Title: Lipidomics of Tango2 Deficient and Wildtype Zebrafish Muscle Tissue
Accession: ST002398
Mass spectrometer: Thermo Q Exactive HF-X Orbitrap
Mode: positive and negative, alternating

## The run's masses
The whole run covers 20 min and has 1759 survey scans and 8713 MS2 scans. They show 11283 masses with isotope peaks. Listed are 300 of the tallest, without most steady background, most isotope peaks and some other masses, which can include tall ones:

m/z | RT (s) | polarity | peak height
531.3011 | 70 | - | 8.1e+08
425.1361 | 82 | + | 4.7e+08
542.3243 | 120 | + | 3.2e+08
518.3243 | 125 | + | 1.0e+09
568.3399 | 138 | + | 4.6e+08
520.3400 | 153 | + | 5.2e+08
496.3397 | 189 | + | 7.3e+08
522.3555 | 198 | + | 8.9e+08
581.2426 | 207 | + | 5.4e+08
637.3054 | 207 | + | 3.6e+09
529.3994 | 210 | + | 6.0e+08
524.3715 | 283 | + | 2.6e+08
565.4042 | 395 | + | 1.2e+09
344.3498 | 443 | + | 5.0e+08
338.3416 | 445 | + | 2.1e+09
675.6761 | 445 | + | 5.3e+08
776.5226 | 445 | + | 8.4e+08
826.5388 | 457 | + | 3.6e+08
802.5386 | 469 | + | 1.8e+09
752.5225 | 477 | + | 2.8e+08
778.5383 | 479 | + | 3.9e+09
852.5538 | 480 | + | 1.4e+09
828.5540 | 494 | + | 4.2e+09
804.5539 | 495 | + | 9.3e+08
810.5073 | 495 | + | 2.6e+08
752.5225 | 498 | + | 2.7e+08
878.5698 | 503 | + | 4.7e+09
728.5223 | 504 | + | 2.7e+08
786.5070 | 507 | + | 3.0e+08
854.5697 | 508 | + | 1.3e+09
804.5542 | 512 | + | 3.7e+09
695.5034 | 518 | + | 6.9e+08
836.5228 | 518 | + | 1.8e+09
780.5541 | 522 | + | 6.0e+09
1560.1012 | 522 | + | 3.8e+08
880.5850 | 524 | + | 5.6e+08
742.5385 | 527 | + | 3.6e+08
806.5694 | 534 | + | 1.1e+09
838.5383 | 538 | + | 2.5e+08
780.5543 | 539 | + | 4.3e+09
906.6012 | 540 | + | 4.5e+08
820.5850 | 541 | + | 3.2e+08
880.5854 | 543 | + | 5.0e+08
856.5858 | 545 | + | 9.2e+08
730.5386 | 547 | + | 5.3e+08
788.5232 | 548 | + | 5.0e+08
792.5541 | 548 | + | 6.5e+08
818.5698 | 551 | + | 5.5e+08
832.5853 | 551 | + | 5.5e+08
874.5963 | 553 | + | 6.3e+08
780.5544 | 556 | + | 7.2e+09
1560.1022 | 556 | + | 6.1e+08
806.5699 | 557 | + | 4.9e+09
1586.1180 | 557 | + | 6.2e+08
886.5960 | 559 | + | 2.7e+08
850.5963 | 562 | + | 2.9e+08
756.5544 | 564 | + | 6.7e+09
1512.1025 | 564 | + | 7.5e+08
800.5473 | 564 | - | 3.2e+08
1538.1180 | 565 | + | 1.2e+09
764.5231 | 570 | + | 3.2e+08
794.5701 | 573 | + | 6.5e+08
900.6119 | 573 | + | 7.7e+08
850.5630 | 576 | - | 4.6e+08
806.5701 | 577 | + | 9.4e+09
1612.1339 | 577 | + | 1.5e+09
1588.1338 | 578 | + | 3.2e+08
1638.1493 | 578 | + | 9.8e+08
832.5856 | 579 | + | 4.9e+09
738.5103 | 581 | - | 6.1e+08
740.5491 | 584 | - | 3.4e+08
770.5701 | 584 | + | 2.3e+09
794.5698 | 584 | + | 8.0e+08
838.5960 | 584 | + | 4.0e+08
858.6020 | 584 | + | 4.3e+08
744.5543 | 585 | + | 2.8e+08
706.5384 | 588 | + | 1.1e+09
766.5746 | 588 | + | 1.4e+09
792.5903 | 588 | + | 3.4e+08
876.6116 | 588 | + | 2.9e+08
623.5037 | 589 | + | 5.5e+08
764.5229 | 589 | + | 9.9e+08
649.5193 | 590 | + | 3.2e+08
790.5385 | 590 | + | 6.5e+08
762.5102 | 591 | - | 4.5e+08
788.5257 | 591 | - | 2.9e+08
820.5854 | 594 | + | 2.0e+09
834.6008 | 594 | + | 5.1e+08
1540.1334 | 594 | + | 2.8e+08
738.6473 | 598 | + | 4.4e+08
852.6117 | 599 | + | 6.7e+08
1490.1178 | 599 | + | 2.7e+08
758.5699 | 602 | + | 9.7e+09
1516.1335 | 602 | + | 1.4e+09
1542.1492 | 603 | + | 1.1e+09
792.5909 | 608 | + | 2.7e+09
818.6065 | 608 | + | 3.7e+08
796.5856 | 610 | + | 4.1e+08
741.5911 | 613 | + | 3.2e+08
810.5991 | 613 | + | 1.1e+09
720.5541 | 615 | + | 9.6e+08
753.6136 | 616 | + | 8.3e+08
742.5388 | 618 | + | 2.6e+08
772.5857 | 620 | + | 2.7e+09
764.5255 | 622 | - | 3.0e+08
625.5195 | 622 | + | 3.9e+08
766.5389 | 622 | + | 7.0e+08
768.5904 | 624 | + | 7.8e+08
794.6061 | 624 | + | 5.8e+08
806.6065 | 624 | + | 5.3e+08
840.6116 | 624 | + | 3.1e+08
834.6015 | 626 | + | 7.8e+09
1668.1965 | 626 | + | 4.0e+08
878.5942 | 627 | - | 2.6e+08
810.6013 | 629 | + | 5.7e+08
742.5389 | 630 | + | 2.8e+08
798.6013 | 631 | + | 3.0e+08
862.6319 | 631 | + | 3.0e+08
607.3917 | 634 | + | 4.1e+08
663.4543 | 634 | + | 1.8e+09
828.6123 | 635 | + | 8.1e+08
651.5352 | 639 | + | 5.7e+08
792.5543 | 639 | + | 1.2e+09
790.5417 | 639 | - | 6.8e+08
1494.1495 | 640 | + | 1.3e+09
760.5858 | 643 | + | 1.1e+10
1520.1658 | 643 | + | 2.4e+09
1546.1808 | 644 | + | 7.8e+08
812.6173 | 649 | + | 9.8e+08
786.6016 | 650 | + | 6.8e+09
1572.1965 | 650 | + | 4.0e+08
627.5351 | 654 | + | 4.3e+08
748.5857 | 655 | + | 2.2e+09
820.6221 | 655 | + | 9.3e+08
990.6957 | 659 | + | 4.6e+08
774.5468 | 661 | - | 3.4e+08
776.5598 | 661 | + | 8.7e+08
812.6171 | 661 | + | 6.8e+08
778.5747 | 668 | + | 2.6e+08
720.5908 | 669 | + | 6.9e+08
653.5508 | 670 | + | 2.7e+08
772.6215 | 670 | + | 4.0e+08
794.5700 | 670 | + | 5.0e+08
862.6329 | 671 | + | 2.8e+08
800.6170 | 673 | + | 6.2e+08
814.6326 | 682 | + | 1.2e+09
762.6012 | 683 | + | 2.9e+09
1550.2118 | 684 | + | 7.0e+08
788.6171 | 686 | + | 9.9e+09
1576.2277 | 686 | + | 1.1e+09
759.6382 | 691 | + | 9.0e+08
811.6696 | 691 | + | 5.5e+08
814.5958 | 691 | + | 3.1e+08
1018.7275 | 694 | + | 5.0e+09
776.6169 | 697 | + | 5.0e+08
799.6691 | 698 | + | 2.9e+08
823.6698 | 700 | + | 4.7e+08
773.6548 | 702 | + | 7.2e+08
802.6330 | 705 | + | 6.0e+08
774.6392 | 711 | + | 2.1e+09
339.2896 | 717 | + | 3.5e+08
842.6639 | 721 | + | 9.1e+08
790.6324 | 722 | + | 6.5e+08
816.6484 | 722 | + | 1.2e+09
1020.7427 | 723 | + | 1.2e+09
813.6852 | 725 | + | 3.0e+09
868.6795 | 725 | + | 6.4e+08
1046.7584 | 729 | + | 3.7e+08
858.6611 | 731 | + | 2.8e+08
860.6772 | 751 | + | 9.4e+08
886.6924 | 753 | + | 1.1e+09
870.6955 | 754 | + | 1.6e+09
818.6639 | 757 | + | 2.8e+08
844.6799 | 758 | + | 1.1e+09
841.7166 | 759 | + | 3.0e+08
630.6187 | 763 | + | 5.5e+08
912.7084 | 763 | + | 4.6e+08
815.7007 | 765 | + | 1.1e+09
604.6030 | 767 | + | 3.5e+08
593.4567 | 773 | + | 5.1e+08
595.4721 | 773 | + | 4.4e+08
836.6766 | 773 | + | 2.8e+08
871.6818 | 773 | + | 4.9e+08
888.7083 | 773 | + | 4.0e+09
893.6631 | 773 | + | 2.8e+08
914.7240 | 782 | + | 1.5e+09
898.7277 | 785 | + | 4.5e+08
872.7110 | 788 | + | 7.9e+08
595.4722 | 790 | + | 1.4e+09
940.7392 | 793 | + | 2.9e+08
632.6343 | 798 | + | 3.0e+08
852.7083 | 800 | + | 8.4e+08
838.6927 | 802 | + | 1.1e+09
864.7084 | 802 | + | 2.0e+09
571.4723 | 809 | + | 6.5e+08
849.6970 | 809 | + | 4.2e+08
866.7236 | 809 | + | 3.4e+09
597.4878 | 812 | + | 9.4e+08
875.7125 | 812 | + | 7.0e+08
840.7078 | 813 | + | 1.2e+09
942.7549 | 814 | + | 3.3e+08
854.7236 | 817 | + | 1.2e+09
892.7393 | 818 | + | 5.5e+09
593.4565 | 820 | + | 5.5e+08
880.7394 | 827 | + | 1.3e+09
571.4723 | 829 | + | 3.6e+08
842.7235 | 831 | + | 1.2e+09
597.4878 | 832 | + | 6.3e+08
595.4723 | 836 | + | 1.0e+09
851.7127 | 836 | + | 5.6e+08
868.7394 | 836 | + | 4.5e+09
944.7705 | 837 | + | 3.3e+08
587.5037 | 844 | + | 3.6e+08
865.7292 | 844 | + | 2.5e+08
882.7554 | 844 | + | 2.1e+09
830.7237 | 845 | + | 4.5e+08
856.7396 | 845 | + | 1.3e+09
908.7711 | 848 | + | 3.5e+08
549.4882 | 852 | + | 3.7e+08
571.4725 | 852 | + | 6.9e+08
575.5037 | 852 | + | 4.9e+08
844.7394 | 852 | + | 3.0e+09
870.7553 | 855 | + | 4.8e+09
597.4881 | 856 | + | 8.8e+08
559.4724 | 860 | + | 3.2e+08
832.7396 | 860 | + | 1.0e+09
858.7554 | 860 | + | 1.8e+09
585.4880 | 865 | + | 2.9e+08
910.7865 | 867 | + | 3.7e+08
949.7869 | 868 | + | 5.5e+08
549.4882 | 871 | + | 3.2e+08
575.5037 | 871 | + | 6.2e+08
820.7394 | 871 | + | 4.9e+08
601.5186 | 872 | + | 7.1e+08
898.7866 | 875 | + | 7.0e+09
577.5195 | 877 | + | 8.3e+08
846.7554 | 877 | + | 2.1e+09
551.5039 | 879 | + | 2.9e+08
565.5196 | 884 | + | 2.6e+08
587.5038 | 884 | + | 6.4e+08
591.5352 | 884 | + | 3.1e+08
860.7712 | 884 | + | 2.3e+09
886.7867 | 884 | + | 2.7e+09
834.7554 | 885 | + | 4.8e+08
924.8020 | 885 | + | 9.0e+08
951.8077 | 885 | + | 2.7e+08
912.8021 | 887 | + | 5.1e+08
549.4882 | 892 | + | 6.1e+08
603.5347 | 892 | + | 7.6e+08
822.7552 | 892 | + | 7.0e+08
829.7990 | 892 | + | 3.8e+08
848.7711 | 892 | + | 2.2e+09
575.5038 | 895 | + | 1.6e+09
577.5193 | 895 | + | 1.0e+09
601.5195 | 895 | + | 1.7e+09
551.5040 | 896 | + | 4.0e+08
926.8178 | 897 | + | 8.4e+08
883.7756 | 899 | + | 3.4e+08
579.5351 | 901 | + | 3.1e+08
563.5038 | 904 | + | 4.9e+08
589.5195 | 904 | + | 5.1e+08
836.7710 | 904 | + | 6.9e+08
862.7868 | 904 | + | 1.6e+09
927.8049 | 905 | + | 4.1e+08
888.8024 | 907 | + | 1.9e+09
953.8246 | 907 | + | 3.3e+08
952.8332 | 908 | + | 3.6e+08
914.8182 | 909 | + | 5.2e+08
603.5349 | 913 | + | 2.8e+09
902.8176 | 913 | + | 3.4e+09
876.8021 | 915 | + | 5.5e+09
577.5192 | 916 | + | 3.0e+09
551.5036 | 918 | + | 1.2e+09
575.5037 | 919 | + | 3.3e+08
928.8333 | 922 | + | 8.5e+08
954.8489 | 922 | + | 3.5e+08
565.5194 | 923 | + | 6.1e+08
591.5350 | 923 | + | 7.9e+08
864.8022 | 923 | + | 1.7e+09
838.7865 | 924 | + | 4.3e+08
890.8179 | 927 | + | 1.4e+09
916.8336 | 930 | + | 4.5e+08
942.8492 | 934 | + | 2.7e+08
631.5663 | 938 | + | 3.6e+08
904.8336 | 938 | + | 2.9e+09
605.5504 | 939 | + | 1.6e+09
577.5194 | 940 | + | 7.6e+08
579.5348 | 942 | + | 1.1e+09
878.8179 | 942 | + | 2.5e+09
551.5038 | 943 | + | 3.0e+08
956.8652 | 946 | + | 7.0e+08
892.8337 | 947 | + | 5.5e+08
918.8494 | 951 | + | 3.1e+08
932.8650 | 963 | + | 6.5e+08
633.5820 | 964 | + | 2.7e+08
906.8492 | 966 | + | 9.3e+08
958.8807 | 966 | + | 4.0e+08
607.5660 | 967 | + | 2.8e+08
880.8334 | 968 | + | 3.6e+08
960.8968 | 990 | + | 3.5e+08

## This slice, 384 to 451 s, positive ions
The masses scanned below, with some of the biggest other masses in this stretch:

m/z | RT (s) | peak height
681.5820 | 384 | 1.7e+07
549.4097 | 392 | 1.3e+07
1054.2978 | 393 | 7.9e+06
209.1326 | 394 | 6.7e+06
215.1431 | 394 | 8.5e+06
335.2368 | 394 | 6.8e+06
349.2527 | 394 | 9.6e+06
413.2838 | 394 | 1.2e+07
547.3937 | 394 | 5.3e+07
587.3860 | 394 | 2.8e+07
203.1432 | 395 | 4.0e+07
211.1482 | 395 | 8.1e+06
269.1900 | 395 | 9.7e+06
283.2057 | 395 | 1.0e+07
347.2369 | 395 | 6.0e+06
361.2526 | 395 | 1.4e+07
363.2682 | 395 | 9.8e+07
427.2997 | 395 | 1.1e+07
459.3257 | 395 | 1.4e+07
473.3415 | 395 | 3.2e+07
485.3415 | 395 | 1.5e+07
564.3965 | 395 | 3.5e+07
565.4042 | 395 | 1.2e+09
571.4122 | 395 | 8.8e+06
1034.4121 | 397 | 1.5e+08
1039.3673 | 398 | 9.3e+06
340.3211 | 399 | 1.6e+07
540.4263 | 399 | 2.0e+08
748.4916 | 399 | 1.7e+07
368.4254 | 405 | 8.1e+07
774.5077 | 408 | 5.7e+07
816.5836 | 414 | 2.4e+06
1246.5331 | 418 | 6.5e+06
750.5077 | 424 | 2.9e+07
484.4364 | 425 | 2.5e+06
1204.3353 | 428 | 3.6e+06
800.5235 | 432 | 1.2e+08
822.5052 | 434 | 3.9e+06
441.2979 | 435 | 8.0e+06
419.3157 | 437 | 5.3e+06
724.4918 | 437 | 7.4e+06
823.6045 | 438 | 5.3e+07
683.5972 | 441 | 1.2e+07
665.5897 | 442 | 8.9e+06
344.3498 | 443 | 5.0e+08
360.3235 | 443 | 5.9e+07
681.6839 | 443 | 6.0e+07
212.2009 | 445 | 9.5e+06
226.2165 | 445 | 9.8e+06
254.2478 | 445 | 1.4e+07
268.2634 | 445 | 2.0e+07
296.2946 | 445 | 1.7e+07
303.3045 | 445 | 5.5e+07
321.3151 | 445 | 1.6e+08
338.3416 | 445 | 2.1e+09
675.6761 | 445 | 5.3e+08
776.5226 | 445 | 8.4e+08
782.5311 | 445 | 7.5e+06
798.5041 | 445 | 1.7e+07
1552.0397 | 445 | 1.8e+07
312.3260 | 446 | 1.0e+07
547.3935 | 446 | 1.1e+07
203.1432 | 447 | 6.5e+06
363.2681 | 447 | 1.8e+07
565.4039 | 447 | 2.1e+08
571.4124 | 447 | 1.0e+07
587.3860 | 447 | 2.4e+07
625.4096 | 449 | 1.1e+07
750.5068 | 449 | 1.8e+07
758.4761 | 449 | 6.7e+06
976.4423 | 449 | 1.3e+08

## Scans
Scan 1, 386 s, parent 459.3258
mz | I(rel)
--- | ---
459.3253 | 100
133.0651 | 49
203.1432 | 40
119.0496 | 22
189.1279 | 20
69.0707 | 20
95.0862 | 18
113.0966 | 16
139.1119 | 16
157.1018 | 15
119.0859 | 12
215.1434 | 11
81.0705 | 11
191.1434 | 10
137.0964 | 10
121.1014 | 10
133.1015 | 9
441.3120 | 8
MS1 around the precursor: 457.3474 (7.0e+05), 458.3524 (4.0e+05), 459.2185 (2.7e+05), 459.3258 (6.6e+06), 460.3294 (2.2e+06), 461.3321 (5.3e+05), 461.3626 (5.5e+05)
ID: Tentative composition C32H43O2+.
Assigned peaks: m/z 69.0707 C5H9+; m/z 81.0705 C6H9+; m/z 95.0862 C7H11+; m/z 113.0966 C7H13O+; m/z 119.0496 C8H7O+; m/z 119.0859 C9H11+; m/z 121.1014 C9H13+; m/z 133.0651 C9H9O+; m/z 133.1015 C10H13+; m/z 137.0964 C9H13O+; m/z 139.1119 C9H15O+; m/z 157.1018 C12H13+; m/z 189.1279 C13H17O+; m/z 191.1434 C13H19O+; m/z 203.1432 C14H19O+; m/z 215.1434 C15H19O+; m/z 459.3253 precursor

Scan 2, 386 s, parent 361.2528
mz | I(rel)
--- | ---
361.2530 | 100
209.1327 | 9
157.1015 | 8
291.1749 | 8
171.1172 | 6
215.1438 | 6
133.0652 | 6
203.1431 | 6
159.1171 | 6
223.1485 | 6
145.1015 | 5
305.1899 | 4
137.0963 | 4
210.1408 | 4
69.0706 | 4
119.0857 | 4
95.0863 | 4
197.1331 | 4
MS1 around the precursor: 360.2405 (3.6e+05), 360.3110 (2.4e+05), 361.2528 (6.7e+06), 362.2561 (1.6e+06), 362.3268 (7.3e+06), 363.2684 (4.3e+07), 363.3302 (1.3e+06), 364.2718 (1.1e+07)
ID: Formula only (level 4): ion C26H33O+; adduct uncertain.
Assigned peaks: m/z 69.0706 C5H9+; m/z 95.0863 C7H11+; m/z 119.0857 C9H11+; m/z 133.0652 C9H9O+; m/z 137.0963 C9H13O+; m/z 145.1015 C11H13+; m/z 157.1015 C12H13+; m/z 159.1171 C12H15+; m/z 171.1172 C13H15+; m/z 197.1331 C15H17+; m/z 203.1431 C14H19O+; m/z 209.1327 C16H17+; m/z 210.1408 C16H18+•; m/z 215.1438 C15H19O+; m/z 223.1485 C17H19+; m/z 291.1749 C21H23O+; m/z 361.2530 precursor

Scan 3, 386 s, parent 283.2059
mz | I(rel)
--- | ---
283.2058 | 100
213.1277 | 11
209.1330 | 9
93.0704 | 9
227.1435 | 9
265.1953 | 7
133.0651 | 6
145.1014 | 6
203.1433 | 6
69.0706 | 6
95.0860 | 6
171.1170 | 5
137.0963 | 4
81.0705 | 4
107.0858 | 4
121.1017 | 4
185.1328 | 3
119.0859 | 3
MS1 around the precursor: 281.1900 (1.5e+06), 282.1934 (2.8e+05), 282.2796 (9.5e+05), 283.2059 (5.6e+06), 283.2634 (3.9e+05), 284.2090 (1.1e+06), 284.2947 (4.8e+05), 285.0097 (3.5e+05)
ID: Ion formula C20H27O+; adduct and structure open.
Assigned peaks: m/z 69.0706 C5H9+; m/z 81.0705 C6H9+; m/z 93.0704 C7H9+; m/z 95.0860 C7H11+; m/z 107.0858 C8H11+; m/z 119.0859 C9H11+; m/z 121.1017 C9H13+; m/z 133.0651 C9H9O+; m/z 137.0963 C9H13O+; m/z 145.1014 C11H13+; m/z 171.1170 C13H15+; m/z 185.1328 C14H17+; m/z 203.1433 C14H19O+; m/z 209.1330 C16H17+; m/z 213.1277 C15H17O+; m/z 227.1435 C16H19O+; m/z 265.1953 C20H25+; m/z 283.2058 precursor

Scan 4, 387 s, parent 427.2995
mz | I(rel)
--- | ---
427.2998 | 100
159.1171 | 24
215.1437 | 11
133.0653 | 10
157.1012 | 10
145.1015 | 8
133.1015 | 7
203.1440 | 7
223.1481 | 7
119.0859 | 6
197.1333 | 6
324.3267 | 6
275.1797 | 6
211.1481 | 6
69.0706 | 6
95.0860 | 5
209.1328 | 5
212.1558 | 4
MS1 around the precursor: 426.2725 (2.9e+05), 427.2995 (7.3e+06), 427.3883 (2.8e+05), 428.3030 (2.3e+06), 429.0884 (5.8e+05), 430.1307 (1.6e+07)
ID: Tentative formulas, best first: C31H39O+ 0.87. If C31H39O+: fragments: 275.1797 C21H23+, 223.1481 C17H19+, 215.1437 C15H19O+, 211.1481 C16H19+, 209.1328 C16H17+, 203.1440 C14H19O+, 197.1333 C15H17+, 159.1171 C12H15+, 157.1012 C12H13+, 145.1015 C11H13+, 133.1015 C10H13+, 133.0653 C9H9O+, 119.0859 C9H11+, 95.0860 C7H11+, 69.0706 C5H9+. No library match.

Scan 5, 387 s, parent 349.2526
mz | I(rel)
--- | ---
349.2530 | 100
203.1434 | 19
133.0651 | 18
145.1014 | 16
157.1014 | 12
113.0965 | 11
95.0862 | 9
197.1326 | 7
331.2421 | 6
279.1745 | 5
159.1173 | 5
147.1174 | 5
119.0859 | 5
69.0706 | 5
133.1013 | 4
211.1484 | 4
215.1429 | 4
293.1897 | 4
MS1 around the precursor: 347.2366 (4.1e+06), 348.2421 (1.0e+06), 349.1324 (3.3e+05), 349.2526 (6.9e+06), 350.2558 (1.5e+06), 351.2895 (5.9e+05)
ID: Tentative composition C25H33O+.
Assigned peaks: m/z 69.0706 C5H9+; m/z 95.0862 C7H11+; m/z 113.0965 C7H13O+; m/z 119.0859 C9H11+; m/z 133.0651 C9H9O+; m/z 133.1013 C10H13+; m/z 145.1014 C11H13+; m/z 147.1174 C11H15+; m/z 157.1014 C12H13+; m/z 159.1173 C12H15+; m/z 197.1326 C15H17+; m/z 203.1434 C14H19O+; m/z 211.1484 C16H19+; m/z 279.1745 C20H23O+; m/z 331.2421 C25H31+; m/z 349.2530 precursor

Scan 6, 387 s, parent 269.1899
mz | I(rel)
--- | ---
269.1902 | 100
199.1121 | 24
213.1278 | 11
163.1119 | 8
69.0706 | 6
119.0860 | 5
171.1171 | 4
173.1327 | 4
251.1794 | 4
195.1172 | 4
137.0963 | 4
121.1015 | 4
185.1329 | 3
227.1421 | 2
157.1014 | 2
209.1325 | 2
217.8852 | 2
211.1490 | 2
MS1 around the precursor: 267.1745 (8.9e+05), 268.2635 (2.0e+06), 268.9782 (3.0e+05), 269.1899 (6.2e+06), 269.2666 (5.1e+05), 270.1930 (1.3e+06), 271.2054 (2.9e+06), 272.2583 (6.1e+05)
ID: Ion formula C19H25O+; adduct and structure open.
Assigned peaks: m/z 69.0706 C5H9+; m/z 119.0860 C9H11+; m/z 121.1015 C9H13+; m/z 137.0963 C9H13O+; m/z 157.1014 C12H13+; m/z 163.1119 C11H15O+; m/z 171.1171 C13H15+; m/z 173.1327 C13H17+; m/z 185.1329 C14H17+; m/z 195.1172 C15H15+; m/z 199.1121 C14H15O+; m/z 209.1325 C16H17+; m/z 211.1490 C16H19+; m/z 213.1278 C15H17O+; m/z 251.1794 C19H23+; m/z 269.1902 precursor

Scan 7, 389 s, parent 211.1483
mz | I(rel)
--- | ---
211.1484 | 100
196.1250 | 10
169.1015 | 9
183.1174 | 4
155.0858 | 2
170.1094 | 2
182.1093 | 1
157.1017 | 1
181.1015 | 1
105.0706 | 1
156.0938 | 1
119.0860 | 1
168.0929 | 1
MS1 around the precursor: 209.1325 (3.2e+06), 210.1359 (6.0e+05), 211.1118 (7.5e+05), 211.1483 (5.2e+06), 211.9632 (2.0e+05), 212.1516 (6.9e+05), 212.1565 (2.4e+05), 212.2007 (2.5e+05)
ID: Appears at about the same time as scan 5, whose fragments include this mass, so it may be a piece broken off in the ion source. Without that clue: Ion formula C16H19+; adduct and structure open.
Assigned peaks: m/z 105.0706 C8H9+; m/z 119.0860 C9H11+; m/z 155.0858 C12H11+; m/z 157.1017 C12H13+; m/z 169.1015 C13H13+; m/z 170.1094 C13H14+•; m/z 181.1015 C14H13+; m/z 182.1093 C14H14+•; m/z 183.1174 C14H15+; m/z 196.1250 C15H16+•; m/z 211.1484 precursor

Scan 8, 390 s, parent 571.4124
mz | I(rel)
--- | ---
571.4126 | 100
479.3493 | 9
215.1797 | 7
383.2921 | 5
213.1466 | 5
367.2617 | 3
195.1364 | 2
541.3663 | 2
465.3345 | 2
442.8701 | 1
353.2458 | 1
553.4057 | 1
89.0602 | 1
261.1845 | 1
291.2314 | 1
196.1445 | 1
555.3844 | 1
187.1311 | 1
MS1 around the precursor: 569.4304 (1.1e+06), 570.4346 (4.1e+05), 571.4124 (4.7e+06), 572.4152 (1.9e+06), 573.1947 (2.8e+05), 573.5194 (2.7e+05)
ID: By mass alone: 89.0602 C4H9O2+. No confident formula. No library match.

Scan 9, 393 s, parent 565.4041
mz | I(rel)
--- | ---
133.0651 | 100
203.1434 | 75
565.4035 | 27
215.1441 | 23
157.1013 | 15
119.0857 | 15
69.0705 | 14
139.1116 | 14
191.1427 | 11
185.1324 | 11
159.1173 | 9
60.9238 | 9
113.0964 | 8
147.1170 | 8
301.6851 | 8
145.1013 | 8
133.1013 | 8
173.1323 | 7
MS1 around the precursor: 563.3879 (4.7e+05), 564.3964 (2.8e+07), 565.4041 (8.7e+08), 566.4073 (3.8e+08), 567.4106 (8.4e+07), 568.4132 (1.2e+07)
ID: [M+H]+ of C40H52O2, probably Canthaxanthin (Euglenanone), CC(C=CC=C(C)C=CC1=C(C)C(=O)CCC1(C)C)=CC=CC=C(C)C=CC=C(C)C=CC1=C(C)C(=O)CCC1(C)C.
Assigned peaks: m/z 69.0705 C5H9+; m/z 113.0964 C7H13O+; m/z 119.0857 C9H11+; m/z 133.0651 C9H9O+; m/z 133.1013 C10H13+; m/z 139.1116 C9H15O+ (piece *C1=C(C)C(=O)CCC1(C)C); m/z 145.1013 C11H13+; m/z 147.1170 C11H15+; m/z 157.1013 C12H13+; m/z 159.1173 C12H15+; m/z 173.1323 C13H17+; m/z 185.1324 C14H17+; m/z 203.1434 C14H19O+ (piece *C=C(C)C=CC1=C(C)C(=O)CCC1(C)C); m/z 215.1441 C15H19O+; m/z 565.4035 precursor
Possible structures for C40H52O2 [M+H]+ (probability): Canthaxanthin (Euglenanone), CC(C=CC=C(C)C=CC1=C(C)C(=O)CCC1(C)C)=CC=CC=C(C)C=CC=C(C)C=CC1=C(C)C(=O)CCC1(C)C (73%); CC(C=CC=C(C)C=CC1=CC(=O)C(C)CC1(C)C)=CC=CC=C(C)C=CC=C(C)C=CC1=C(C)C(=O)CCC1(C)C (5%); CC(C=CC=C(C)C=CC1=C(C)C(=O)CCC1(C)C)=CC=CC=C(C)C=CC=C(C)C=CC1C=C(C)C(=O)CC1(C)C (3%); not listed (19%)

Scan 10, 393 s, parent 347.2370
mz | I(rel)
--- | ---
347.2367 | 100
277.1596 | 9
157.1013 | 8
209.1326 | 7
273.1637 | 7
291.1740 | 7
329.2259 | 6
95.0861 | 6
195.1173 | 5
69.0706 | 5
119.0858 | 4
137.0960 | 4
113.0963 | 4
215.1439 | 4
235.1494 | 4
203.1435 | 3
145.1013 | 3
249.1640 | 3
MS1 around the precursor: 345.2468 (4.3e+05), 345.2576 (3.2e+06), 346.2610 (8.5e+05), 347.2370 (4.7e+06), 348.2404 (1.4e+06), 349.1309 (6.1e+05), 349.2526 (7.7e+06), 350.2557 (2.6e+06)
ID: Formula only (level 4): ion C25H31O+; adduct uncertain.
Assigned peaks: m/z 69.0706 C5H9+; m/z 95.0861 C7H11+; m/z 113.0963 C7H13O+; m/z 119.0858 C9H11+; m/z 137.0960 C9H13O+; m/z 145.1013 C11H13+; m/z 157.1013 C12H13+; m/z 195.1173 C15H15+; m/z 203.1435 C14H19O+; m/z 209.1326 C16H17+; m/z 215.1439 C15H19O+; m/z 235.1494 C18H19+; m/z 249.1640 C19H21+; m/z 277.1596 C20H21O+; m/z 347.2367 precursor

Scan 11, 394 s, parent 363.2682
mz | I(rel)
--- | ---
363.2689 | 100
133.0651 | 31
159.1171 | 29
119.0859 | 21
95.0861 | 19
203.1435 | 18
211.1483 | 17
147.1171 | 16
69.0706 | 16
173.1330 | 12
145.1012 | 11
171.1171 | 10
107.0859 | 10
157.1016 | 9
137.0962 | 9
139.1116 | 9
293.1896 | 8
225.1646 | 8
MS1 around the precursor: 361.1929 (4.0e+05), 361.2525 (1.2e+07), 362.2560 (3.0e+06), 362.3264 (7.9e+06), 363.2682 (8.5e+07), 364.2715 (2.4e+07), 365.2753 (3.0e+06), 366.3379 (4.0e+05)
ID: Tentative composition C26H35O+.
Assigned peaks: m/z 69.0706 C5H9+; m/z 95.0861 C7H11+; m/z 107.0859 C8H11+; m/z 119.0859 C9H11+; m/z 133.0651 C9H9O+; m/z 137.0962 C9H13O+; m/z 139.1116 C9H15O+; m/z 145.1012 C11H13+; m/z 147.1171 C11H15+; m/z 157.1016 C12H13+; m/z 159.1171 C12H15+; m/z 171.1171 C13H15+; m/z 173.1330 C13H17+; m/z 203.1435 C14H19O+; m/z 211.1483 C16H19+; m/z 225.1646 C17H21+; m/z 363.2689 precursor

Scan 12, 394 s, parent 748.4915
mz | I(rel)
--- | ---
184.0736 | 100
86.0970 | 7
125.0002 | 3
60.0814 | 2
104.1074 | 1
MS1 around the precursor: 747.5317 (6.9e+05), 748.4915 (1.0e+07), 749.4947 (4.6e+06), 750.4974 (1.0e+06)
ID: [M+H]+ of PC 34:7, C42H70NO8P (rule-based lipid annotation).
Assigned peaks: m/z 86.0970 C5H12N+; m/z 184.0736 C5H15NO4P+

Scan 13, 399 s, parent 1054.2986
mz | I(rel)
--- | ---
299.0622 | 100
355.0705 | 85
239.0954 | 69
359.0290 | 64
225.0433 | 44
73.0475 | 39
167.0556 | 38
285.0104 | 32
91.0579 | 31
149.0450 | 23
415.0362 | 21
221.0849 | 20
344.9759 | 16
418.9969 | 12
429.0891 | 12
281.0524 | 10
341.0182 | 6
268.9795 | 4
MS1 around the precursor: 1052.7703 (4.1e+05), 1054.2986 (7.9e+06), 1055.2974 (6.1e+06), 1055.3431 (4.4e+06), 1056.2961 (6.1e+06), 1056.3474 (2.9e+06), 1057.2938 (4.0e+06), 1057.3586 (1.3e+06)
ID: Likely siloxane background ion.

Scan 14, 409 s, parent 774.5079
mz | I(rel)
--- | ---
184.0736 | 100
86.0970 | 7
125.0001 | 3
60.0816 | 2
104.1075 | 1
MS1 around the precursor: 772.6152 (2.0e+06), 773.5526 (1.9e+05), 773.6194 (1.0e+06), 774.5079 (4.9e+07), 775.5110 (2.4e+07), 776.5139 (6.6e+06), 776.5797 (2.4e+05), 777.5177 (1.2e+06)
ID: phosphatidylcholine; PC 36:8; C44H72NO8P; [M+H]+. Sum composition; the individual chains are not resolved.
Assigned peaks: m/z 86.0970 C5H12N+; m/z 184.0736 C5H15NO4P+

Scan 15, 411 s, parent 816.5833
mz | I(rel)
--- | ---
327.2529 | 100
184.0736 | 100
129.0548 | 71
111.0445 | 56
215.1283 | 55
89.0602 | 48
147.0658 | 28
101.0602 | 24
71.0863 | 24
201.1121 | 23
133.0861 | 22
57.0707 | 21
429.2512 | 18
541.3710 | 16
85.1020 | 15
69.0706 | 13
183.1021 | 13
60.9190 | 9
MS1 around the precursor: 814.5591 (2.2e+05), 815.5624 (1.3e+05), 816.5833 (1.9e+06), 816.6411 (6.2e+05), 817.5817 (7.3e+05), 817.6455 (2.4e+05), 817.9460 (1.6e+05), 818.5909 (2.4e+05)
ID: By mass alone: 147.0658 C6H11O4+, 111.0445 C6H7O2+, 101.0602 C5H9O2+, 89.0602 C4H9O2+, 85.1020 C6H13+, 71.0863 C5H11+, 69.0706 C5H9+, 57.0707 C4H9+. Possible markers: 89.0602 (polyethylene glycol unit). No confident formula. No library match.

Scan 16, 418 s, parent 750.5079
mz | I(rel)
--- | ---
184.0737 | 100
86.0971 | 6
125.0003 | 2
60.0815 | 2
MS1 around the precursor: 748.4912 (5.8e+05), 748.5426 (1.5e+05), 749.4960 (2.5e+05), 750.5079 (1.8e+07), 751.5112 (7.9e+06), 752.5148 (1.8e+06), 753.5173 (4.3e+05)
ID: Likely formula C42H72NO8P ([M+H]+, ion C42H73NO8P+).
Assigned peaks: m/z 86.0971 C5H12N+; m/z 184.0737 C5H15NO4P+

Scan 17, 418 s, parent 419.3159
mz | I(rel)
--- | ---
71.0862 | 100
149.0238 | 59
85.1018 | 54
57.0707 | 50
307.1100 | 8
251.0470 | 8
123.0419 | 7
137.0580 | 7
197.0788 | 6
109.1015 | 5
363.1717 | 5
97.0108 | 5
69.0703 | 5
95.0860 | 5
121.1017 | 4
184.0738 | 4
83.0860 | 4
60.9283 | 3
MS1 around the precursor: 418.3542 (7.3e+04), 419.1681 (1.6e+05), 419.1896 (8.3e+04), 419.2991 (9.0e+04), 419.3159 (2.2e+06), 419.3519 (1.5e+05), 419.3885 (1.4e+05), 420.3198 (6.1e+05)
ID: [M+H]+ of C26H42O4; a weak lead is Diisononyl phthalate, CC(C)CCCCCCOC(=O)c1ccccc1C(=O)OCCCCCCC(C)C or something close to it. Likely class: Benzene and substituted derivatives.
Assigned peaks: m/z 57.0707 C4H9+; m/z 69.0703 C5H9+; m/z 71.0862 C5H11+; m/z 85.1018 C6H13+; m/z 95.0860 C7H11+; m/z 109.1015 C8H13+; m/z 149.0238 C8H5O3+

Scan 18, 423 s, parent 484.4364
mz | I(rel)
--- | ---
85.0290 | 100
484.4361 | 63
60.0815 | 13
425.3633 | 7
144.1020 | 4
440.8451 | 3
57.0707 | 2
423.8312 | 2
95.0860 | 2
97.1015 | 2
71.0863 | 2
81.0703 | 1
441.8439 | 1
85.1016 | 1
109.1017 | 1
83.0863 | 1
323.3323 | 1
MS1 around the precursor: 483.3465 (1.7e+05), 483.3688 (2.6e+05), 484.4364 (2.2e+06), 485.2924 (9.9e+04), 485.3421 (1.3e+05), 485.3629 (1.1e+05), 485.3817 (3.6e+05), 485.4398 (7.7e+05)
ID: Fragments are those of a acylcarnitine. Mass fits CAR 22:0, C29H57NO4, as [M+H]+.
Assigned peaks: m/z 60.0815 C3H10N+; m/z 85.0290 C4H5O2+; m/z 144.1020 C7H14NO2+; m/z 425.3633 C26H49O4+; m/z 484.4361 precursor

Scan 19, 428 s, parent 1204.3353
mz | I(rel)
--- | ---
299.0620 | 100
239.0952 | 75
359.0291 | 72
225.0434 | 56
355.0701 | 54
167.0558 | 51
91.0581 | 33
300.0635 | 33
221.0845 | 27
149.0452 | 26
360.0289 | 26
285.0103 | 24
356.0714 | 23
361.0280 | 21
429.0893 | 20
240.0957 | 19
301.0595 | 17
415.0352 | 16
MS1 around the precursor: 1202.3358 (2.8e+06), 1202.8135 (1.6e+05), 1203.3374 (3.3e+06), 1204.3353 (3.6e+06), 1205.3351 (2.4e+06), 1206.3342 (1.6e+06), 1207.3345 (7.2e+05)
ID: Likely siloxane background ion.

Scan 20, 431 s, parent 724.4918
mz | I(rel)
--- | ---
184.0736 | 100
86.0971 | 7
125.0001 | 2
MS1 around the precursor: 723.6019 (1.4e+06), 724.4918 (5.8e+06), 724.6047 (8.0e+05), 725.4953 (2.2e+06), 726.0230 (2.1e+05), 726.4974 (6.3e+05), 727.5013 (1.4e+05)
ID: Likely formula C40H70NO8P ([M+H]+, ion C40H71NO8P+). Likely class: Glycerophospholipids.
Assigned peaks: m/z 86.0971 C5H12N+; m/z 184.0736 C5H15NO4P+

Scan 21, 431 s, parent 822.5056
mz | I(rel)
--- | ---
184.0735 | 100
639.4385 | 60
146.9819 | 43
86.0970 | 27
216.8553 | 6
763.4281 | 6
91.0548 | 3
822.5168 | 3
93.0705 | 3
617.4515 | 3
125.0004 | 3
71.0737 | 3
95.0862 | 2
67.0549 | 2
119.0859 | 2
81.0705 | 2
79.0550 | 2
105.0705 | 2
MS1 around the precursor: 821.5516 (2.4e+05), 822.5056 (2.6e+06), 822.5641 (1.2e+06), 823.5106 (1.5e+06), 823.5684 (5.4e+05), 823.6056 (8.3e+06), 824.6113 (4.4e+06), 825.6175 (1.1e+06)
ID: Ion formula C46H74NNaO8P+; adduct and structure open.
Assigned peaks: m/z 86.0970 C5H12N+; m/z 146.9819 C2H5NaO4P+; m/z 822.5168 precursor

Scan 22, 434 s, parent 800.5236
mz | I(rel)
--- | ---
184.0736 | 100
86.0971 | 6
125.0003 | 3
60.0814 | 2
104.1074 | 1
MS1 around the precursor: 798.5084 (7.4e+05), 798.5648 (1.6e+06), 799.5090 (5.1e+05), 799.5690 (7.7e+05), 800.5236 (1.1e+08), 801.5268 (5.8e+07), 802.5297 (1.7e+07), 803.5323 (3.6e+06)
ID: Level 3: PC 38:9 | C46H74NO8P | [M+H]+.
Assigned peaks: m/z 86.0971 C5H12N+; m/z 184.0736 C5H15NO4P+

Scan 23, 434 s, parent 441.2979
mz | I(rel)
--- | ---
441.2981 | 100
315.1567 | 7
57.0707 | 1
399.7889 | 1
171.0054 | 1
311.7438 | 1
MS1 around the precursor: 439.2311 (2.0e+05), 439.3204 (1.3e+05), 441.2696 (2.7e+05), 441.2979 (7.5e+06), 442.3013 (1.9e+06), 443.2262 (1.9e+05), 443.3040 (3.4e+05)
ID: This mass peaks at the same time as that of scan 17, and together they fit one molecule, C26H42O4, as [M+H]+ there and [M+Na]+ here. The ion is then C26H42NaO4+.
Assigned peaks: m/z 57.0707 C4H9+; m/z 315.1567 C17H24NaO4+; m/z 441.2981 precursor

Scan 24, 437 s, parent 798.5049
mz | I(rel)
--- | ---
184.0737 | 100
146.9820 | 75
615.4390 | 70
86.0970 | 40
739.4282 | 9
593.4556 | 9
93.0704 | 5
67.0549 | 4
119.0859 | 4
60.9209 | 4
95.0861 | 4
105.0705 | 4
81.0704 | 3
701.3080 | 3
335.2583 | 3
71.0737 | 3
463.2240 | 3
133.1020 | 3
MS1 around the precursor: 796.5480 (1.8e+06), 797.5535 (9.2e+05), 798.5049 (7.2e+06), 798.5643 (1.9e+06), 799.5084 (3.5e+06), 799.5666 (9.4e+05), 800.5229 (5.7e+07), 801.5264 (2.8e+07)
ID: Ion formula C44H74NNaO8P+; adduct and structure open.
Assigned peaks: m/z 67.0549 C5H7+; m/z 86.0970 C5H12N+; m/z 93.0704 C7H9+; m/z 119.0859 C9H11+; m/z 146.9820 C2H5NaO4P+

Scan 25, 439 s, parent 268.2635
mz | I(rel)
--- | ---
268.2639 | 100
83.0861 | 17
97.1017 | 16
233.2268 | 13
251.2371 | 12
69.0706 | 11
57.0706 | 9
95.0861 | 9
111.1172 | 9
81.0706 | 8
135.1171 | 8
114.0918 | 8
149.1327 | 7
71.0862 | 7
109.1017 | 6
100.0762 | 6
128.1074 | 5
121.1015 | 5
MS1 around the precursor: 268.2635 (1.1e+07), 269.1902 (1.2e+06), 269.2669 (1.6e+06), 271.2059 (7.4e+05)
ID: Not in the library, but it fragments like FA 18:1 amide offset by -14.0157 = -CH2. So [M+H]+ of C17H33NO. Reads as one CH2 fewer (demethylated form or lower homolog).
Assigned peaks: m/z 57.0706 C4H9+; m/z 69.0706 C5H9+; m/z 71.0862 C5H11+; m/z 81.0706 C6H9+; m/z 83.0861 C6H11+; m/z 95.0861 C7H11+; m/z 97.1017 C7H13+; m/z 100.0762 C5H10NO+; m/z 109.1017 C8H13+; m/z 111.1172 C8H15+; m/z 114.0918 C6H12NO+; m/z 121.1015 C9H13+; m/z 128.1074 C7H14NO+; m/z 135.1171 C10H15+; m/z 233.2268 C17H29+; m/z 251.2371 C17H31O+; m/z 268.2639 precursor

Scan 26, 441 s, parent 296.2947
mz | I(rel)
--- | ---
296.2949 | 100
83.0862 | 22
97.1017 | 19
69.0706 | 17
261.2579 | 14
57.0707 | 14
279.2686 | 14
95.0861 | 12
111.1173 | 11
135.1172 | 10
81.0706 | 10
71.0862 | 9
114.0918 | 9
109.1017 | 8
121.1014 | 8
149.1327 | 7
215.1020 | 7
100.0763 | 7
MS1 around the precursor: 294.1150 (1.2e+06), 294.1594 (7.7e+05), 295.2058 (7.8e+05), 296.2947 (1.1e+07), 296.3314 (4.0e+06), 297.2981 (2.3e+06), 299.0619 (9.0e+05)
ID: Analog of FA 22:1 amide; mass difference -42.0470, -C3H6. That gives C19H37NO ([M+H]+). Suggests C3H6 fewer (shorter chain).
Assigned peaks: m/z 57.0707 C4H9+; m/z 69.0706 C5H9+; m/z 71.0862 C5H11+; m/z 81.0706 C6H9+; m/z 83.0862 C6H11+; m/z 95.0861 C7H11+; m/z 97.1017 C7H13+; m/z 100.0763 C5H10NO+; m/z 109.1017 C8H13+; m/z 111.1173 C8H15+; m/z 114.0918 C6H12NO+; m/z 121.1014 C9H13+; m/z 135.1172 C10H15+; m/z 149.1327 C11H17+; m/z 261.2579 C19H33+; m/z 279.2686 C19H35O+; m/z 296.2949 precursor

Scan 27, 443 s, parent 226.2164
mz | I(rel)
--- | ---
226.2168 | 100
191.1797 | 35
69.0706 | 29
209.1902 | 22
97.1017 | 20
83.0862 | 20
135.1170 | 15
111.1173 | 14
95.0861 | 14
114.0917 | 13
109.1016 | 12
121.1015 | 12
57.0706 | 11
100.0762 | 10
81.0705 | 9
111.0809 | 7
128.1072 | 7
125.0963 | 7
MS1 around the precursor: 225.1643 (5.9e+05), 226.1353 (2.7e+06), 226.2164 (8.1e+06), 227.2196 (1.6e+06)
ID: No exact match. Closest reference: FA 18:1 amide ([M+H]+ 282.2791), shifted by -56.0626 (-C4H8). Formula C14H27NO, [M+H]+. Most simply C4H8 fewer (shorter chain), position undetermined.
Assigned peaks: m/z 57.0706 C4H9+; m/z 69.0706 C5H9+; m/z 81.0705 C6H9+; m/z 83.0862 C6H11+; m/z 95.0861 C7H11+; m/z 97.1017 C7H13+; m/z 100.0762 C5H10NO+; m/z 109.1016 C8H13+; m/z 111.0809 C7H11O+; m/z 111.1173 C8H15+; m/z 114.0917 C6H12NO+; m/z 121.1015 C9H13+; m/z 125.0963 C8H13O+; m/z 128.1072 C7H14NO+; m/z 191.1797 C14H23+; m/z 209.1902 C14H25O+; m/z 226.2168 precursor

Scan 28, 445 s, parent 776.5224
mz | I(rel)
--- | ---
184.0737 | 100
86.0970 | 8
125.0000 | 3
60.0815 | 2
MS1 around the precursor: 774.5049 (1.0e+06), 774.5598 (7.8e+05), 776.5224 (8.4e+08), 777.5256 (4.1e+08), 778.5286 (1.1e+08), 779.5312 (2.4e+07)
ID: Likely formula C44H74NO8P ([M+H]+, ion C44H75NO8P+).
Assigned peaks: m/z 86.0970 C5H12N+; m/z 184.0737 C5H15NO4P+

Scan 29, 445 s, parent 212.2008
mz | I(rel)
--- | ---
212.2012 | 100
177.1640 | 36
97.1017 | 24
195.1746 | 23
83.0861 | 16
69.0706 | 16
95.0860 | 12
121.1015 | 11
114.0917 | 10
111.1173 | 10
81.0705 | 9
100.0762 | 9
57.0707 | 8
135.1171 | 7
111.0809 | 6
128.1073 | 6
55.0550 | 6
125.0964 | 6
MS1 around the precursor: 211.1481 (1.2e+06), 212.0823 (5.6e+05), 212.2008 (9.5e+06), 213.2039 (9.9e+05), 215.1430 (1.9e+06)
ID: Ion formula C13H26NO+; adduct and structure open.
Assigned peaks: m/z 55.0550 C4H7+; m/z 57.0707 C4H9+; m/z 69.0706 C5H9+; m/z 81.0705 C6H9+; m/z 83.0861 C6H11+; m/z 95.0860 C7H11+; m/z 97.1017 C7H13+; m/z 100.0762 C5H10NO+; m/z 111.0809 C7H11O+; m/z 111.1173 C8H15+; m/z 114.0917 C6H12NO+; m/z 125.0964 C8H13O+; m/z 128.1073 C7H14NO+; m/z 135.1171 C10H15+; m/z 177.1640 C13H21+; m/z 195.1746 C13H23O+; m/z 212.2012 precursor

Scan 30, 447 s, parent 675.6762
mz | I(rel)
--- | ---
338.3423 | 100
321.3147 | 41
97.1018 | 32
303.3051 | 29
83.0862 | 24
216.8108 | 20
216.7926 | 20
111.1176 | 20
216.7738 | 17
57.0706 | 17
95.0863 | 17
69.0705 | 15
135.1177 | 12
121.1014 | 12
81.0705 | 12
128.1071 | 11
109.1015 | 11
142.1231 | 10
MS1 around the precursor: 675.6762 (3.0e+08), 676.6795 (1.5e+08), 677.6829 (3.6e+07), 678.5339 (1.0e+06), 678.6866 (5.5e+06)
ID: Ion formula C44H87N2O2+; adduct and structure open.
Assigned peaks: m/z 57.0706 C4H9+; m/z 69.0705 C5H9+; m/z 81.0705 C6H9+; m/z 83.0862 C6H11+; m/z 95.0863 C7H11+; m/z 97.1018 C7H13+; m/z 109.1015 C8H13+; m/z 111.1176 C8H15+; m/z 121.1014 C9H13+; m/z 128.1071 C7H14NO+; m/z 135.1177 C10H15+; m/z 142.1231 C8H16NO+; m/z 303.3051 C22H39+; m/z 338.3423 C22H44NO+

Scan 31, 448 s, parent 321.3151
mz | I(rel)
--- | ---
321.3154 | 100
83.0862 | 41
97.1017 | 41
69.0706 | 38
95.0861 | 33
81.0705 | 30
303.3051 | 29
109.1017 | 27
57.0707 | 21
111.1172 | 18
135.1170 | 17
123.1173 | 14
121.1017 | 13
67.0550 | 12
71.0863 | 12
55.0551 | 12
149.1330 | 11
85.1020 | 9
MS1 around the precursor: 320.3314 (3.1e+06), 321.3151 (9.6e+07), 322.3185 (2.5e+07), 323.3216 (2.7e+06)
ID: Ion formula C22H41O+; adduct and structure open. May be an in-source fragment.
Assigned peaks: m/z 55.0551 C4H7+; m/z 57.0707 C4H9+; m/z 67.0550 C5H7+; m/z 69.0706 C5H9+; m/z 71.0863 C5H11+; m/z 81.0705 C6H9+; m/z 83.0862 C6H11+; m/z 85.1020 C6H13+; m/z 95.0861 C7H11+; m/z 97.1017 C7H13+; m/z 109.1017 C8H13+; m/z 111.1172 C8H15+; m/z 121.1017 C9H13+; m/z 123.1173 C9H15+; m/z 135.1170 C10H15+; m/z 149.1330 C11H17+; m/z 303.3051 C22H39+; m/z 321.3154 precursor

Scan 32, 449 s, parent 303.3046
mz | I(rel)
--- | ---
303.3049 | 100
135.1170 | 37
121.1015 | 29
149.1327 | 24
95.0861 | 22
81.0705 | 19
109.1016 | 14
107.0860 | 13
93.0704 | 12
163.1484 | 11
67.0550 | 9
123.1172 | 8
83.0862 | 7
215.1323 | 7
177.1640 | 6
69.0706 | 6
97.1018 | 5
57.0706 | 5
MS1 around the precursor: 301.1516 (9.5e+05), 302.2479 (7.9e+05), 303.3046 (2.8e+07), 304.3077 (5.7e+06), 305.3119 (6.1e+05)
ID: Appears at about the same time as scan 30, whose fragments include this mass, so it may be a piece broken off in the ion source. Going by this scan only: Ion formula C22H39+; adduct and structure open.
Assigned peaks: m/z 57.0706 C4H9+; m/z 67.0550 C5H7+; m/z 69.0706 C5H9+; m/z 81.0705 C6H9+; m/z 83.0862 C6H11+; m/z 93.0704 C7H9+; m/z 95.0861 C7H11+; m/z 97.1018 C7H13+; m/z 107.0860 C8H11+; m/z 109.1016 C8H13+; m/z 121.1015 C9H13+; m/z 123.1172 C9H15+; m/z 135.1170 C10H15+; m/z 149.1327 C11H17+; m/z 163.1484 C12H19+; m/z 177.1640 C13H21+; m/z 303.3049 precursor

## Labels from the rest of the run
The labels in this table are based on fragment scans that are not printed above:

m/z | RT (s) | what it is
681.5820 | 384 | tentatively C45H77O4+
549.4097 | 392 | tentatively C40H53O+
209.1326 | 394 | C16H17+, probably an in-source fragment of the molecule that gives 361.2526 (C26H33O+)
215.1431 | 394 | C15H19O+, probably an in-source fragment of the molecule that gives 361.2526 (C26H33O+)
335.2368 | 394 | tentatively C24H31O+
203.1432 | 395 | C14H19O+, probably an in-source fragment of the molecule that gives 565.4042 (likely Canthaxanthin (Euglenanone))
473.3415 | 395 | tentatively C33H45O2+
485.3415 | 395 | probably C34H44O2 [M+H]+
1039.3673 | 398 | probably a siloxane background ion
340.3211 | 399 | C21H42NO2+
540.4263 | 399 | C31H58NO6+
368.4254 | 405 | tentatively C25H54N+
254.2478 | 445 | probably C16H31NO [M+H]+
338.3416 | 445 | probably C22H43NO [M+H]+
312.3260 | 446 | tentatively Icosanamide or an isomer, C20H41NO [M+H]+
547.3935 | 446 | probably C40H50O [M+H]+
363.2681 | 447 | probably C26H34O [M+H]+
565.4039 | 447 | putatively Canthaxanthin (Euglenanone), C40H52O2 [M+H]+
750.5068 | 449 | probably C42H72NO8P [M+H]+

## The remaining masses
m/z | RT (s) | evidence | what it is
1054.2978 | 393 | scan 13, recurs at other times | probably a siloxane background ion (perhaps background, or a peak's tail)
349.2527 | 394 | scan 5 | tentatively C25H33O+
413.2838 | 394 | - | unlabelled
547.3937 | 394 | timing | probably [M+H-H2O]+ of the molecule that gives 565.4042 (likely Canthaxanthin (Euglenanone))
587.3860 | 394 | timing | probably [M+Na]+ of the molecule that gives 565.4042 (likely Canthaxanthin (Euglenanone))
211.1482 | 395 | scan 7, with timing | C16H19+, probably an in-source fragment of the molecule that gives 363.2682 (tentatively C26H35O+)
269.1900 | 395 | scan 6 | C19H25O+
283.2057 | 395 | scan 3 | C20H27O+
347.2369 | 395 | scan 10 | C25H31O+
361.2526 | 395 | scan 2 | C26H33O+
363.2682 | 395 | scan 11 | tentatively C26H35O+
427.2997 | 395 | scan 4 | unlabelled
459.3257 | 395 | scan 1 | tentatively C32H43O2+
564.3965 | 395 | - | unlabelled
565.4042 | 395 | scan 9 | likely Canthaxanthin (Euglenanone), C40H52O2 [M+H]+
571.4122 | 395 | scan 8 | unlabelled
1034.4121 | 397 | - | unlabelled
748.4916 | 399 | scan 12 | PC 34:7, C42H70NO8P [M+H]+
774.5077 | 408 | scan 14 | PC 36:8, C44H72NO8P [M+H]+
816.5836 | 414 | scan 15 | unlabelled
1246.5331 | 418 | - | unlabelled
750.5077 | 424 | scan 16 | probably C42H72NO8P [M+H]+
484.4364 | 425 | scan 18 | CAR 22:0, C29H57NO4 [M+H]+
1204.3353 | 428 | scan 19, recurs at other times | probably a siloxane background ion (perhaps background, or a peak's tail)
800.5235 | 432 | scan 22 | PC 38:9, C46H74NO8P [M+H]+
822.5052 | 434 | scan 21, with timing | probably [M+Na]+ of the molecule that gives 800.5235 (PC 38:9)
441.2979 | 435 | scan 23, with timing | probably [M+Na]+ of the molecule that gives 419.3157 (tentatively Diisononyl phthalate or an isomer), usually a lab contaminant
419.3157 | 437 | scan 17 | tentatively Diisononyl phthalate or an isomer, C26H42O4 [M+H]+, usually a lab contaminant
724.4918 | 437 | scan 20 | probably C40H70NO8P [M+H]+
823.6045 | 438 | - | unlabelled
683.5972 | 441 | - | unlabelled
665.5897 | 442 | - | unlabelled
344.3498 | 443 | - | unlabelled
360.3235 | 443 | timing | probably [M+Na]+ of the molecule that gives 338.3416 (C22H43NO)
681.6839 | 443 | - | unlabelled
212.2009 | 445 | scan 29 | C13H26NO+
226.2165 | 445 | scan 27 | probably C14H27NO [M+H]+
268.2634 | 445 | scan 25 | probably C17H33NO [M+H]+
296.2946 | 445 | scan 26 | probably C19H37NO [M+H]+
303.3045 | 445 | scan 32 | C22H39+
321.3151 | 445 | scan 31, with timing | probably [M+H-NH3]+ of the molecule that gives 338.3416 (C22H43NO)
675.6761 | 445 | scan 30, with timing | probably [2M+H]+ of the molecule that gives 338.3416 (C22H43NO)
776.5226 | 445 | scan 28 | probably C44H74NO8P [M+H]+
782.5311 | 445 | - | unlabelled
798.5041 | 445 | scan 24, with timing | probably [M+Na]+ of the molecule that gives 776.5226 (C44H74NO8P)
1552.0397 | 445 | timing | probably [2M+H]+ of the molecule that gives 776.5226 (C44H74NO8P)
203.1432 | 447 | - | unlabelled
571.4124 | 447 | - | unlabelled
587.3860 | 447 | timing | probably [M+Na]+ of the molecule that gives 565.4039 (putatively Canthaxanthin (Euglenanone))
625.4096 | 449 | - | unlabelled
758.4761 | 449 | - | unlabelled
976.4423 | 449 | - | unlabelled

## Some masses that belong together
- At 395 s, 4 masses probably come from one molecule, likely Canthaxanthin (Euglenanone) (C40H52O2): 565.4042 [M+H]+, 587.3860 [M+Na]+, 547.3937 [M+H-H2O]+ and 203.1432 fragment.
- At 432 s, 2 masses probably come from one molecule, PC 38:9 (C46H74NO8P): 800.5235 [M+H]+ and 822.5052 [M+Na]+.
- At 437 s, 2 masses probably come from one molecule, tentatively Diisononyl phthalate or an isomer (C26H42O4), usually a lab contaminant: 419.3157 [M+H]+ and 441.2979 [M+Na]+.
- At 445 s, 3 masses probably come from one molecule, C44H74NO8P: 776.5226 [M+H]+, 798.5041 [M+Na]+ and 1552.0397 [2M+H]+.
- At 445 s, 4 masses probably come from one molecule, C22H43NO: 338.3416 [M+H]+, 360.3235 [M+Na]+, 675.6761 [2M+H]+ and 321.3151 [M+H-NH3]+.
- At 447 s, 2 masses probably come from one molecule, putatively Canthaxanthin (Euglenanone) (C40H52O2): 565.4039 [M+H]+ and 587.3860 [M+Na]+.